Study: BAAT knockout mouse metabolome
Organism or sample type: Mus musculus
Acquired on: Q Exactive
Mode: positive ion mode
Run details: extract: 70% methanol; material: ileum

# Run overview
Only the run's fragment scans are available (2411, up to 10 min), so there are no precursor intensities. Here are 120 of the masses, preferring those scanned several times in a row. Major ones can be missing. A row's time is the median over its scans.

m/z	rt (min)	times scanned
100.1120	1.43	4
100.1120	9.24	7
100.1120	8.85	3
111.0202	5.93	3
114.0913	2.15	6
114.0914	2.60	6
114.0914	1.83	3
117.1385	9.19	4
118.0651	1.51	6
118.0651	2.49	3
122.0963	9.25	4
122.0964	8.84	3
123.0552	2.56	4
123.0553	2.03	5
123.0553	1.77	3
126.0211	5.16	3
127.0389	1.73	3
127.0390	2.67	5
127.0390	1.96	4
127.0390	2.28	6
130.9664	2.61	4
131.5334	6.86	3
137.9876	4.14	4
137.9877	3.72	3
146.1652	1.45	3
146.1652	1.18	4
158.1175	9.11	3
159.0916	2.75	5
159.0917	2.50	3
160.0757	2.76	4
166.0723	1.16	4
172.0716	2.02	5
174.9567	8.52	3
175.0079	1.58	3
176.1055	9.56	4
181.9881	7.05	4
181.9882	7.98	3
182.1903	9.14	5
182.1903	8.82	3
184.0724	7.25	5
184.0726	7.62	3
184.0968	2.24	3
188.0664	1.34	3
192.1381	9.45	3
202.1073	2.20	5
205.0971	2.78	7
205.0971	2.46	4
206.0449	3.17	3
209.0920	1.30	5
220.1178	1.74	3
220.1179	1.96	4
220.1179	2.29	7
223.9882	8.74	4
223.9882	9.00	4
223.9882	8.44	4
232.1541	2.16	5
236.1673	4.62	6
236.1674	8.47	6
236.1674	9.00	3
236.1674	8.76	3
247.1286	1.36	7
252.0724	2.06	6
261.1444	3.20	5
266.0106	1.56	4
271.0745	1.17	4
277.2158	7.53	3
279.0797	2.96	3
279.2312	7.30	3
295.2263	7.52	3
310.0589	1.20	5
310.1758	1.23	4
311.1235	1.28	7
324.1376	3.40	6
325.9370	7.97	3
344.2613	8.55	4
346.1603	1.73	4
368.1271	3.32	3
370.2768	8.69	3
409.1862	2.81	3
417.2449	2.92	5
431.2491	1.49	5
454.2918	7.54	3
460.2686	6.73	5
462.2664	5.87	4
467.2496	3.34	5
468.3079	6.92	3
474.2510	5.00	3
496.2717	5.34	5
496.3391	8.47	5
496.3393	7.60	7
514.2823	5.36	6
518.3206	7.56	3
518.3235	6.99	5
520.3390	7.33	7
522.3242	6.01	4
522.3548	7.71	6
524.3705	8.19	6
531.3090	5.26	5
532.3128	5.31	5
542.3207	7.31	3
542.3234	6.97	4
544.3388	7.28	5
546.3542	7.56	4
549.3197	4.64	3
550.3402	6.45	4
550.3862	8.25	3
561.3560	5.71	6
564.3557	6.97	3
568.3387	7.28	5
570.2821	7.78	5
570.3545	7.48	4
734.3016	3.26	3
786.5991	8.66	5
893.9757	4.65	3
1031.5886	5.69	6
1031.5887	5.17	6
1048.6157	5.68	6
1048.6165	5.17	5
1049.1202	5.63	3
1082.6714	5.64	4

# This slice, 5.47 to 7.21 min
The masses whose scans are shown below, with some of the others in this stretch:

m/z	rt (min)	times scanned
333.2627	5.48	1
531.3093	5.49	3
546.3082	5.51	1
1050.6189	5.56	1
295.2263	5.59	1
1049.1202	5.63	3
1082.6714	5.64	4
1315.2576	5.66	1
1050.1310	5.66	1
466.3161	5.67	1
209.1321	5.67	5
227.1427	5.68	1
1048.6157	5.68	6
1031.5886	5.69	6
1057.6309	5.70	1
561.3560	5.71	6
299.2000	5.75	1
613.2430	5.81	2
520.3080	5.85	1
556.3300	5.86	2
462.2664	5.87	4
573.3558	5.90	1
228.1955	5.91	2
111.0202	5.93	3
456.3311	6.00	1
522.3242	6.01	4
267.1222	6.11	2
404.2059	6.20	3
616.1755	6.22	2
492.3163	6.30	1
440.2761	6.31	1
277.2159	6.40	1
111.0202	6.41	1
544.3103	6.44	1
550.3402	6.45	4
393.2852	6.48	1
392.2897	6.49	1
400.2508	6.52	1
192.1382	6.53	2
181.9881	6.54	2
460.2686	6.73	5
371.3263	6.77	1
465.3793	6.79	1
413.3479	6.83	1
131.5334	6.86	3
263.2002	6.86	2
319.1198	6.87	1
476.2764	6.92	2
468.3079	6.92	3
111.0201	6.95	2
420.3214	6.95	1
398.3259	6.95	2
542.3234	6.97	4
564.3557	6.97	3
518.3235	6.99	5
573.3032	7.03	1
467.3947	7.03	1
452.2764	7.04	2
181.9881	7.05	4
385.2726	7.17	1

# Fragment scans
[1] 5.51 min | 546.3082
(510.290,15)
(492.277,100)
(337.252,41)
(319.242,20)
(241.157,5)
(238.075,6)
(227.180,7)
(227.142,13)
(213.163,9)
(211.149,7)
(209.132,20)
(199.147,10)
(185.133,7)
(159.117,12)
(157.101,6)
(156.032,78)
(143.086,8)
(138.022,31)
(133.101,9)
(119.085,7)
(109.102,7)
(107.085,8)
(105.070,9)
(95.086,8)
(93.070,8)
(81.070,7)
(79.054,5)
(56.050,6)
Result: C27H48NO8S+; most likely C27H47NO8S as [M+H]+. No structure assigned. Confidence 0.97. Likely class: Steroids and steroid derivatives.
Assigned peaks:
- 56.050 C3H6N+
- 79.054 C6H7+
- 81.070 C6H9+
- 93.070 C7H9+
- 95.086 C7H11+
- 105.070 C8H9+
- 107.085 C8H11+
- 109.102 C8H13+
- 119.085 C9H11+
- 133.101 C10H13+
- 138.022 C3H8NO3S+
- 143.086 C11H11+
- 156.032 C3H10NO4S+
- 157.101 C12H13+
- 159.117 C12H15+
- 185.133 C14H17+
- 199.147 C15H19+
- 209.132 C16H17+
- 211.149 C16H19+
- 213.163 C16H21+
- 227.142 C16H19O+
- 227.180 C17H23+
- 238.075 C8H16NO5S+
- 319.242 C24H31+
- 337.252 C24H33O+
- 492.277 C27H42NO5S+ (3 H2O lost)
- 510.290 C27H44NO6S+ (2 H2O lost)
Structure candidates for C27H47NO8S [M+H]+, most likely first:
- CC(CCC(=O)NC(CO)CS(=O)(=O)O)C1CCC2C3C(O)CC4CC(O)CCC4(C)C3CC(O)C12C (0.45)
- CC(CCC(=O)NCC(O)CS(=O)(=O)O)C1CCC2C3C(O)CC4CC(O)CCC4(C)C3CC(O)C12C (in silico) (0.07)
- other (0.48)

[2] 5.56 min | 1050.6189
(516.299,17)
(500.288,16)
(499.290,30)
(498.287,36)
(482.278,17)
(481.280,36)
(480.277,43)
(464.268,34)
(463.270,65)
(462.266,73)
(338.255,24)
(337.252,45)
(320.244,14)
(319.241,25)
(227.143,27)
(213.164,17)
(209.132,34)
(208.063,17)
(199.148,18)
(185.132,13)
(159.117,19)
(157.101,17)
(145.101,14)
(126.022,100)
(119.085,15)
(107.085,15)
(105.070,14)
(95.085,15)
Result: Low-mass fragments fit 159.117 C12H15+, 157.101 C12H13+, 145.101 C11H13+, 119.085 C9H11+, 107.085 C8H11+, 105.070 C8H9+, 95.085 C7H11+.

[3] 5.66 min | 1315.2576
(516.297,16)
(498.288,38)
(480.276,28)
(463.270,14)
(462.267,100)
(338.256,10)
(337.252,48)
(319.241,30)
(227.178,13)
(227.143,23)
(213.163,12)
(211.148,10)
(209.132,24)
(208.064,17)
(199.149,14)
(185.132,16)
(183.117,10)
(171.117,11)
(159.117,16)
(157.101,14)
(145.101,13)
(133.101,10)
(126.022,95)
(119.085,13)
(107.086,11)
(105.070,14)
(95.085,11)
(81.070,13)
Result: Low-mass fragments fit 171.117 C13H15+, 159.117 C12H15+, 157.101 C12H13+, 145.101 C11H13+, 133.101 C10H13+, 119.085 C9H11+, 107.086 C8H11+, 105.070 C8H9+, 95.085 C7H11+, 81.070 C6H9+.

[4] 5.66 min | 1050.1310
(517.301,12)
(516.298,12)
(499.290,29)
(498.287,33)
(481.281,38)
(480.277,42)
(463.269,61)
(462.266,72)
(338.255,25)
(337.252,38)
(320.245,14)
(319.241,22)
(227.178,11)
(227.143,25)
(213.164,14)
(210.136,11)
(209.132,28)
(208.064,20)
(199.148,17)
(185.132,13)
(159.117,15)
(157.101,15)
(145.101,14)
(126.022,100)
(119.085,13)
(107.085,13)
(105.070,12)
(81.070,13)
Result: Low-mass fragments fit 159.117 C12H15+, 157.101 C12H13+, 145.101 C11H13+, 119.085 C9H11+, 107.085 C8H11+, 105.070 C8H9+, 81.070 C6H9+.

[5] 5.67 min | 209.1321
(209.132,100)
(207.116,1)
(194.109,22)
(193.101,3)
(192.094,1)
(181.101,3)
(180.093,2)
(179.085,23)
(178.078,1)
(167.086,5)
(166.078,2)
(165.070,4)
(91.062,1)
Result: The ion is C16H17+. Confidence 0.99.
Assigned peaks:
- 165.070 C13H9+ (C3H8 lost)
- 167.086 C13H11+ (C3H6 lost)
- 179.085 C14H11+ (C2H6 lost)
- 180.093 C14H12+•
- 181.101 C14H13+ (C2H4 lost)
- 193.101 C15H13+ (CH4 lost)
- 194.109 C15H14+•
- 209.132 C16H17+ (precursor)

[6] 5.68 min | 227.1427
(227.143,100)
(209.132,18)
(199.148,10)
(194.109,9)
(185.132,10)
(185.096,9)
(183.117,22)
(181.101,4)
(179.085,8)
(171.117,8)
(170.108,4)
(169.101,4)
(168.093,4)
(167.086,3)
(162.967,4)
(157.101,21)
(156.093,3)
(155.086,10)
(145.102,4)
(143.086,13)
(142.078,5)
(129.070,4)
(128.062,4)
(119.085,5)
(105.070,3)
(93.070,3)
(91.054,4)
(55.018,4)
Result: The ion is C16H19O+. Confidence 1.00.
Assigned peaks:
- 55.018 C3H3O+
- 91.054 C7H7+
- 93.070 C7H9+
- 105.070 C8H9+
- 119.085 C9H11+
- 128.062 C10H8+•
- 129.070 C10H9+ (C6H10O lost)
- 142.078 C11H10+•
- 143.086 C11H11+ (C5H8O lost)
- 145.102 C11H13+ (C5H6O lost)
- 155.086 C12H11+ (C4H8O lost)
- 156.093 C12H12+•
- 157.101 C12H13+ (C4H6O lost)
- 167.086 C13H11+ (C3H8O lost)
- 168.093 C13H12+•
- 169.101 C13H13+ (C3H6O lost)
- 170.108 C13H14+•
- 171.117 C13H15+ (C3H4O lost)
- 179.085 C14H11+
- 181.101 C14H13+ (C2H6O lost)
- 183.117 C14H15+ (C2H4O lost)
- 185.096 C13H13O+ (C3H6 lost)
- 185.132 C14H17+ (C2H2O lost)
- 194.109 C15H14+•
- 199.148 C15H19+ (CO lost)
- 209.132 C16H17+ (H2O lost)
- 227.143 C16H19O+ (precursor)

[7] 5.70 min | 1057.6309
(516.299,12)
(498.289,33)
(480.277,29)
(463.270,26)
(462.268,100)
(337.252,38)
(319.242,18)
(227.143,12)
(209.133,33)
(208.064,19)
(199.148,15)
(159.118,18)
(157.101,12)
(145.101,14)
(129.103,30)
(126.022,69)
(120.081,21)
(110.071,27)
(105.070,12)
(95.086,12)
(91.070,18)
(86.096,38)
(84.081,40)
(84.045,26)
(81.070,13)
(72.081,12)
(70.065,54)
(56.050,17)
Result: Low-mass fragments fit 157.101 C12H13+, 145.101 C11H13+, 129.103 C6H13N2O+, 120.081 C8H10N+, 110.071 C5H8N3+, 105.070 C8H9+, 95.086 C7H11+, 86.096 C5H12N+, 84.081 C5H10N+, 84.045 C4H6NO+, 81.070 C6H9+, 72.081 C4H10N+, 70.065 C4H8N+, 56.050 C3H6N+.

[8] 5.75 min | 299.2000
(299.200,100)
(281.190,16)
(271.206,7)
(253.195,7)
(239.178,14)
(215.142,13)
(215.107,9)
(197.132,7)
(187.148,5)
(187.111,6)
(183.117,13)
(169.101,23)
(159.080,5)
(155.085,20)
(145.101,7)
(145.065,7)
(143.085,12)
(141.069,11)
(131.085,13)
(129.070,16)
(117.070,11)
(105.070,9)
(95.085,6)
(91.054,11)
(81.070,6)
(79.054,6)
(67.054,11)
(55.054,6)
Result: The ion is C20H27O2+. Confidence 1.00.
Assigned peaks:
- 55.054 C4H7+
- 67.054 C5H7+
- 79.054 C6H7+
- 81.070 C6H9+
- 91.054 C7H7+
- 95.085 C7H11+
- 105.070 C8H9+
- 117.070 C9H9+
- 129.070 C10H9+
- 131.085 C10H11+
- 141.069 C11H9+
- 143.085 C11H11+
- 145.065 C10H9O+
- 145.101 C11H13+
- 155.085 C12H11+
- 159.080 C11H11O+
- 169.101 C13H13+
- 183.117 C14H15+
- 187.111 C13H15O+
- 187.148 C14H19+
- 197.132 C15H17+
- 215.107 C14H15O2+ (C6H12 lost)
- 215.142 C15H19O+ (C5H8O lost)
- 239.178 C18H23+ (C2H4O2 lost)
- 253.195 C19H25+ (CH2O2 lost)
- 271.206 C19H27O+ (CO lost)
- 281.190 C20H25O+ (H2O lost)
- 299.200 C20H27O2+ (precursor)

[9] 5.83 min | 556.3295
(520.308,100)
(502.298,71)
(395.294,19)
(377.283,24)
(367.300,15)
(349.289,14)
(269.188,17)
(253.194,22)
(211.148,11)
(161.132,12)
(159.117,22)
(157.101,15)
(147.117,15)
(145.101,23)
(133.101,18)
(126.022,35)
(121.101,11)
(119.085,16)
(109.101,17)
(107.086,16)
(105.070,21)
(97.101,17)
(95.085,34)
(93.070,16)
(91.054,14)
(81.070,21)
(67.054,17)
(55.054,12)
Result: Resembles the [M+H]+ spectrum of Taurodeoxycholic acid (CC(CCC(=O)NCCS(=O)(=O)O)C1CCC2C3CCC4CC(O)CCC4(C)C3CC(O)C12C, m/z 500.3040); the precursor differs by +C3H4O. That gives C29H49NO7S ([M+H]+). Treat the relationship as a lead only.
Assigned peaks:
- 55.054 C4H7+
- 67.054 C5H7+
- 81.070 C6H9+
- 91.054 C7H7+
- 93.070 C7H9+
- 95.085 C7H11+
- 105.070 C8H9+
- 107.086 C8H11+
- 109.101 C8H13+
- 119.085 C9H11+
- 121.101 C9H13+
- 126.022 C2H8NO3S+
- 133.101 C10H13+
- 145.101 C11H13+
- 147.117 C11H15+
- 157.101 C12H13+
- 159.117 C12H15+
- 161.132 C12H17+
- 211.148 C16H19+
- 377.283 C27H37O+
- 395.294 C27H39O2+
- 520.308 C29H46NO5S+ (2 H2O lost)

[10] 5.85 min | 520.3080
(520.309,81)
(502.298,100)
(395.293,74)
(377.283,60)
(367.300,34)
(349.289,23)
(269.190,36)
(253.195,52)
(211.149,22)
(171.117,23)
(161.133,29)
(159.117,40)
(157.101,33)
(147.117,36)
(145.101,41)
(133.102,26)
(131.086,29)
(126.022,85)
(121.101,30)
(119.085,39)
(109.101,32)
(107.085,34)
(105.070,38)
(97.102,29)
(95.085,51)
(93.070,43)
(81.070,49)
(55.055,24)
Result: Comes out with scan 9, and together they fit one molecule, C29H49NO7S, as [M+H]+ there and [M+H-2H2O]+ here. So this ion is probably C29H46NO5S+.
Assigned peaks:
- 55.055 C4H7+
- 81.070 C6H9+
- 93.070 C7H9+
- 95.085 C7H11+
- 105.070 C8H9+
- 107.085 C8H11+
- 109.101 C8H13+
- 119.085 C9H11+
- 121.101 C9H13+
- 126.022 C2H8NO3S+
- 131.086 C10H11+
- 133.102 C10H13+
- 145.101 C11H13+
- 147.117 C11H15+
- 157.101 C12H13+
- 159.117 C12H15+
- 161.133 C12H17+
- 171.117 C13H15+
- 211.149 C16H19+
- 269.190 C19H25O+
- 377.283 C27H37O+
- 520.309 C29H46NO5S+ (precursor)

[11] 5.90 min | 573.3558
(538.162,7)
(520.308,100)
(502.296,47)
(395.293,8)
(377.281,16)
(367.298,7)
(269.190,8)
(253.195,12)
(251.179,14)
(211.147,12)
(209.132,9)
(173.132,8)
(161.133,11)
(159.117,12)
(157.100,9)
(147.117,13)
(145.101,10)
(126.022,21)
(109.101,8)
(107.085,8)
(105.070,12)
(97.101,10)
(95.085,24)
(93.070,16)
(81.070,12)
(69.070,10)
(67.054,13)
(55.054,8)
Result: Elutes with scan 9, and the two masses fit one molecule, C29H49NO7S, as [M+H]+ there and [M+NH4]+ here. That would make the ion C29H53N2O7S+.
Assigned peaks:
- 55.054 C4H7+
- 67.054 C5H7+
- 69.070 C5H9+
- 81.070 C6H9+
- 93.070 C7H9+
- 95.085 C7H11+
- 97.101 C7H13+
- 105.070 C8H9+
- 107.085 C8H11+
- 109.101 C8H13+
- 126.022 C2H8NO3S+
- 145.101 C11H13+
- 147.117 C11H15+
- 157.100 C12H13+
- 159.117 C12H15+
- 161.133 C12H17+
- 173.132 C13H17+
- 253.195 C19H25+
- 269.190 C19H25O+
- 377.281 C19H41N2O3S+
- 502.296 C29H44NO4S+
- 520.308 C29H46NO5S+ (2 H2O + NH3 lost)

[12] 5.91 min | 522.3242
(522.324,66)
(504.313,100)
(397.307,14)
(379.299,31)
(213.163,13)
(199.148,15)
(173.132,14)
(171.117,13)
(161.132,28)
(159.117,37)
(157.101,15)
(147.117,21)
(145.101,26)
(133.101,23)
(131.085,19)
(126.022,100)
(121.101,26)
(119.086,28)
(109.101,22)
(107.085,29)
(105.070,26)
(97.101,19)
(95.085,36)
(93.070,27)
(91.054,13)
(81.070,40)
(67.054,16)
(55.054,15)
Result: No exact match. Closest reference: (((7a,12b)-7,12-dihydroxy-24-oxocholan-24-yl)amino)ethanesulfonic acid, CC(CCC(=O)NCCS(=O)(=O)O)C1CCC2C3C(O)CC4CCCCC4(C)C3CC(O)C12C ([M+H-2H2O]+ 464.2829), shifted by +58.0419 (+C3H6O). Ion formula C29H48NO5S+. The formula is firmer than the structure.
Assigned peaks:
- 55.054 C4H7+
- 67.054 C5H7+
- 81.070 C6H9+
- 91.054 C7H7+
- 93.070 C7H9+
- 95.085 C7H11+
- 105.070 C8H9+
- 107.085 C8H11+
- 109.101 C8H13+
- 119.086 C9H11+
- 121.101 C9H13+
- 126.022 C2H8NO3S+
- 131.085 C10H11+
- 133.101 C10H13+
- 145.101 C11H13+
- 147.117 C11H15+
- 157.101 C12H13+
- 159.117 C12H15+
- 161.132 C12H17+
- 171.117 C13H15+
- 173.132 C13H17+
- 199.148 C15H19+
- 213.163 C16H21+
- 379.299 C27H39O+
- 522.324 C29H48NO5S+ (precursor)

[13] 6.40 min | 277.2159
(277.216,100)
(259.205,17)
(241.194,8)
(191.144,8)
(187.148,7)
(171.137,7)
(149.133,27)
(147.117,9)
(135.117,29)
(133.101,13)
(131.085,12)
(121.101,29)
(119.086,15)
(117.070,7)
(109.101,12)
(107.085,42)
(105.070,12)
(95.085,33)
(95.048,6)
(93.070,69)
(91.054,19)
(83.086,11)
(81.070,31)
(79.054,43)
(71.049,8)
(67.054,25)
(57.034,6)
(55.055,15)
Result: [M+H-H2O]+ of FA 18:3;O, C18H30O3; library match, given at the level the spectrum supports. Compound class: fatty acid.
Assigned peaks:
- 55.055 C4H7+
- 67.054 C5H7+
- 79.054 C6H7+
- 81.070 C6H9+
- 83.086 C6H11+
- 91.054 C7H7+
- 93.070 C7H9+
- 95.085 C7H11+
- 105.070 C8H9+
- 107.085 C8H11+
- 109.101 C8H13+
- 117.070 C9H9+
- 119.086 C9H11+
- 121.101 C9H13+
- 131.085 C10H11+
- 133.101 C10H13+
- 135.117 C10H15+
- 147.117 C11H15+
- 149.133 C11H17+
- 241.194 C18H25+ (2 H2O lost)
- 259.205 C18H27O+ (H2O lost)
- 277.216 C18H29O2+ (precursor)

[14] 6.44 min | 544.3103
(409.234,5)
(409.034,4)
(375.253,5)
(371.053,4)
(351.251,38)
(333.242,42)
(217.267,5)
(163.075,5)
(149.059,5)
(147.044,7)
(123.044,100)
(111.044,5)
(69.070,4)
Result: C27H46NO10+; most likely C27H42O10 as [M+NH4]+. No structure assigned. Confidence 0.98.
Assigned peaks:
- 69.070 C5H9+
- 111.044 C6H7O2+
- 123.044 C7H7O2+
- 147.044 C9H7O2+
- 149.059 C9H9O2+
- 163.075 C10H11O2+
- 333.242 C21H33O3+
- 351.251 C21H35O4+
- 375.253 C23H35O4+
Structure candidates for C27H42O10 [M+NH4]+, most likely first:
- O=C(O)CCCCCCCCCCCCCCc1cc(O)cc(OC2OC(C(=O)O)C(O)C(O)C2O)c1 (in silico) (0.22)
- other (0.78)

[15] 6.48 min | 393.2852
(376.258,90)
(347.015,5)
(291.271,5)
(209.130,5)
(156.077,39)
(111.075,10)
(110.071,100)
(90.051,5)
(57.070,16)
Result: The ion is C21H37N4O3+. Confidence 0.96. Likely class: Carboxylic acids and derivatives.
Assigned peaks:
- 57.070 C4H9+
- 110.071 C5H8N3+
- 156.077 C6H10N3O2+
- 376.258 C21H34N3O3+ (NH3 lost)

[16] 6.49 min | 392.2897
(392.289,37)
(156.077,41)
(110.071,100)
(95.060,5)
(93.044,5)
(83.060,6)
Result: C22H38N3O3+; most likely C22H37N3O3 as [M+H]+. No structure assigned. Confidence 1.00. Likely class: Carboxylic acids and derivatives.
Assigned peaks:
- 83.060 C4H7N2+
- 93.044 C5H5N2+
- 95.060 C5H7N2+
- 110.071 C5H8N3+
- 156.077 C6H10N3O2+
- 392.289 C22H38N3O3+ (precursor)

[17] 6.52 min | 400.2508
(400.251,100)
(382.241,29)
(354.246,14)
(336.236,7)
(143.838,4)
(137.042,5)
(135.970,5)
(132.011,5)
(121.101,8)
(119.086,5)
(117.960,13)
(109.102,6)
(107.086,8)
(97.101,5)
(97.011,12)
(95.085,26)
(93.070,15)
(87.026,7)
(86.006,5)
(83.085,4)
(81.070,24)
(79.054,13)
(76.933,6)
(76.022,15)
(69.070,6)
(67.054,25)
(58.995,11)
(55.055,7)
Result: The ion is C21H38NO4S+. Confidence 0.98.
Assigned peaks:
- 55.055 C4H7+
- 58.995 C2H3S+
- 67.054 C5H7+
- 69.070 C5H9+
- 76.022 C2H6NS+
- 79.054 C6H7+
- 81.070 C6H9+
- 83.085 C6H11+
- 86.006 C3H4NS+
- 87.026 C4H7S+
- 93.070 C7H9+
- 95.085 C7H11+
- 97.011 C5H5S+
- 97.101 C7H13+
- 107.086 C8H11+
- 109.102 C8H13+
- 117.960 C2NO3S+
- 119.086 C9H11+
- 121.101 C9H13+
- 132.011 C4H6NO2S+
- 135.970 C2H2NO4S+
- 137.042 C8H9S+
- 336.236 C20H34NOS+ (CH2O2 + H2O lost)
- 354.246 C20H36NO2S+ (CH2O2 lost)
- 382.241 C21H36NO3S+ (H2O lost)
- 400.251 C21H38NO4S+ (precursor)

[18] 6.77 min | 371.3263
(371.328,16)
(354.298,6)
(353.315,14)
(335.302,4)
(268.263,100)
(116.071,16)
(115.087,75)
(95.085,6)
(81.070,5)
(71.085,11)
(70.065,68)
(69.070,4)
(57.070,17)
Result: The ion is C21H43N2O3+. Confidence 1.00. Likely class: Carboxylic acids and derivatives.
Assigned peaks:
- 57.070 C4H9+
- 69.070 C5H9+
- 70.065 C4H8N+
- 71.085 C5H11+
- 81.070 C6H9+
- 95.085 C7H11+
- 115.087 C5H11N2O+
- 116.071 C5H10NO2+
- 268.263 C17H34NO+
- 353.315 C21H41N2O2+ (H2O lost)
- 371.328 C21H43N2O3+ (precursor)

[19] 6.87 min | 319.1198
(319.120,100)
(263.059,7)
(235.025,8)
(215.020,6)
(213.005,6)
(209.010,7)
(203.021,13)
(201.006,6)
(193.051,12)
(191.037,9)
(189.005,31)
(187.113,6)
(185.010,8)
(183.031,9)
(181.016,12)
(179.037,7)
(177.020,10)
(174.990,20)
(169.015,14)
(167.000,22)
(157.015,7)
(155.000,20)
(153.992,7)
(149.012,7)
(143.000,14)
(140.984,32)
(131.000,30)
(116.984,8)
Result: Likely nickel adduct ion: NiC17H25O2+. Confidence 0.63.

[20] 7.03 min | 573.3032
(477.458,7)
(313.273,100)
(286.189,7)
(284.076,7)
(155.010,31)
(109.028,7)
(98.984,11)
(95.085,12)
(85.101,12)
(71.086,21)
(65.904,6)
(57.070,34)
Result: Probably LPI 16:0, C25H49O12P, as [M+H]+. Confidence 0.76.
Assigned peaks:
- 57.070 C4H9+
- 71.086 C5H11+
- 85.101 C6H13+
- 95.085 C7H11+
- 98.984 H4O4P+
- 109.028 C6H5O2+
- 155.010 C3H8O5P+
- 313.273 C19H37O3+

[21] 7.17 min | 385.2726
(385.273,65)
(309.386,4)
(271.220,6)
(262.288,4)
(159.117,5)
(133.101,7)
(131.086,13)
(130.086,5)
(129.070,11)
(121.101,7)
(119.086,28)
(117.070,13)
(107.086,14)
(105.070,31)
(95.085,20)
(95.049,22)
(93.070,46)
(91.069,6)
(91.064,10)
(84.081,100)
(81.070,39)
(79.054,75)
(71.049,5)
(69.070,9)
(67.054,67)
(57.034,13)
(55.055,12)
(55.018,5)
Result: Low-mass fragments fit 159.117 C12H15+, 133.101 C10H13+, 131.086 C10H11+, 130.086 C6H12NO2+, 129.070 C10H9+, 121.101 C9H13+, 119.086 C9H11+, 117.070 C9H9+, 107.086 C8H11+, 105.070 C8H9+, 95.085 C7H11+, 95.049 C6H7O+, 93.070 C7H9+, 84.081 C5H10N+, 81.070 C6H9+, 79.054 C6H7+, 69.070 C5H9+, 67.054 C5H7+, 57.034 C3H5O+, 55.055 C4H7+.

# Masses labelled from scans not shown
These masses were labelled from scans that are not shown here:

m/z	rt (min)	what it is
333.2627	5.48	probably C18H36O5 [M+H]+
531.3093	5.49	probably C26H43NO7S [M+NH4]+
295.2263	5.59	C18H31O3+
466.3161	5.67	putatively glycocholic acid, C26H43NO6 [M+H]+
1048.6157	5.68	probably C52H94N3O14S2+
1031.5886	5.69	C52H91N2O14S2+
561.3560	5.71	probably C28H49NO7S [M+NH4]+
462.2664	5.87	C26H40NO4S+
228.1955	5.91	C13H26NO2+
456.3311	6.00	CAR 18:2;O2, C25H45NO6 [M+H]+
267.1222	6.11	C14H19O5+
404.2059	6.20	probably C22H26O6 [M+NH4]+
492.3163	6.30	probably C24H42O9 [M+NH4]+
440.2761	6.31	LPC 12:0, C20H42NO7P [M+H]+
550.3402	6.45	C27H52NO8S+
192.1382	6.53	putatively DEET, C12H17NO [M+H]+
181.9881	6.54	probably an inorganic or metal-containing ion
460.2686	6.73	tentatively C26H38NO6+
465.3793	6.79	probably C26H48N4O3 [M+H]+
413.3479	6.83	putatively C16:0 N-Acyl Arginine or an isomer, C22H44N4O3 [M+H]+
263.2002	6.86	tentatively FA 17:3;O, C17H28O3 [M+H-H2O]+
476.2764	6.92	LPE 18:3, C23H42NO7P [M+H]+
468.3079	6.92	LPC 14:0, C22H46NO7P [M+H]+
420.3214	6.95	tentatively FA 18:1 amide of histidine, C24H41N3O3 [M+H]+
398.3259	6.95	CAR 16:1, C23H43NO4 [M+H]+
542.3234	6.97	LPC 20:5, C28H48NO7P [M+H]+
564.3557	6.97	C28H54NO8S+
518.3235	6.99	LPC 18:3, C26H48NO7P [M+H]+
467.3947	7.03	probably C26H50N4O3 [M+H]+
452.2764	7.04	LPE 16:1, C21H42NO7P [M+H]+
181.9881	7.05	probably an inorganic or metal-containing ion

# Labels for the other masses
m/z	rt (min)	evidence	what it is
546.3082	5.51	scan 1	probably C27H47NO8S [M+H]+
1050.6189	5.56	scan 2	not assigned
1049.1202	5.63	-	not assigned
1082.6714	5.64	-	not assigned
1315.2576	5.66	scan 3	not assigned
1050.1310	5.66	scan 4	not assigned
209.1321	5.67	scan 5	C16H17+
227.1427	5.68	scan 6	C16H19O+
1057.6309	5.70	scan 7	not assigned
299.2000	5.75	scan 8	C20H27O2+
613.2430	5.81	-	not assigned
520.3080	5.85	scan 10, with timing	probably [M+H-2H2O]+ of the molecule that gives 556.3300 (C29H49NO7S)
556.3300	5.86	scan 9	probably C29H49NO7S [M+H]+
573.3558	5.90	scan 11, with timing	probably [M+NH4]+ of the molecule that gives 556.3300 (C29H49NO7S)
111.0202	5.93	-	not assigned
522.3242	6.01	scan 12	C29H48NO5S+
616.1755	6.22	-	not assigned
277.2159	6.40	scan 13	putatively FA 18:3;O, C18H30O3 [M+H-H2O]+
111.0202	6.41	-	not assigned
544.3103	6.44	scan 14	probably C27H42O10 [M+NH4]+
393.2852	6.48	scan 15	C21H37N4O3+
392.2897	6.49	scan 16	probably C22H37N3O3 [M+H]+
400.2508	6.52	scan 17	C21H38NO4S+
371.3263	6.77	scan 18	C21H43N2O3+
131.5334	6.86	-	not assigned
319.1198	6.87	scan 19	probably a nickel adduct ion
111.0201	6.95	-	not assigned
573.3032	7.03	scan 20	likely LPI 16:0, C25H49O12P [M+H]+
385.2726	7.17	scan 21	not assigned

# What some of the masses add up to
- At 5.86 min, 3 masses probably come from one molecule, C29H49NO7S: 556.3300 [M+H]+, 573.3558 [M+NH4]+ and 520.3080 [M+H-2H2O]+.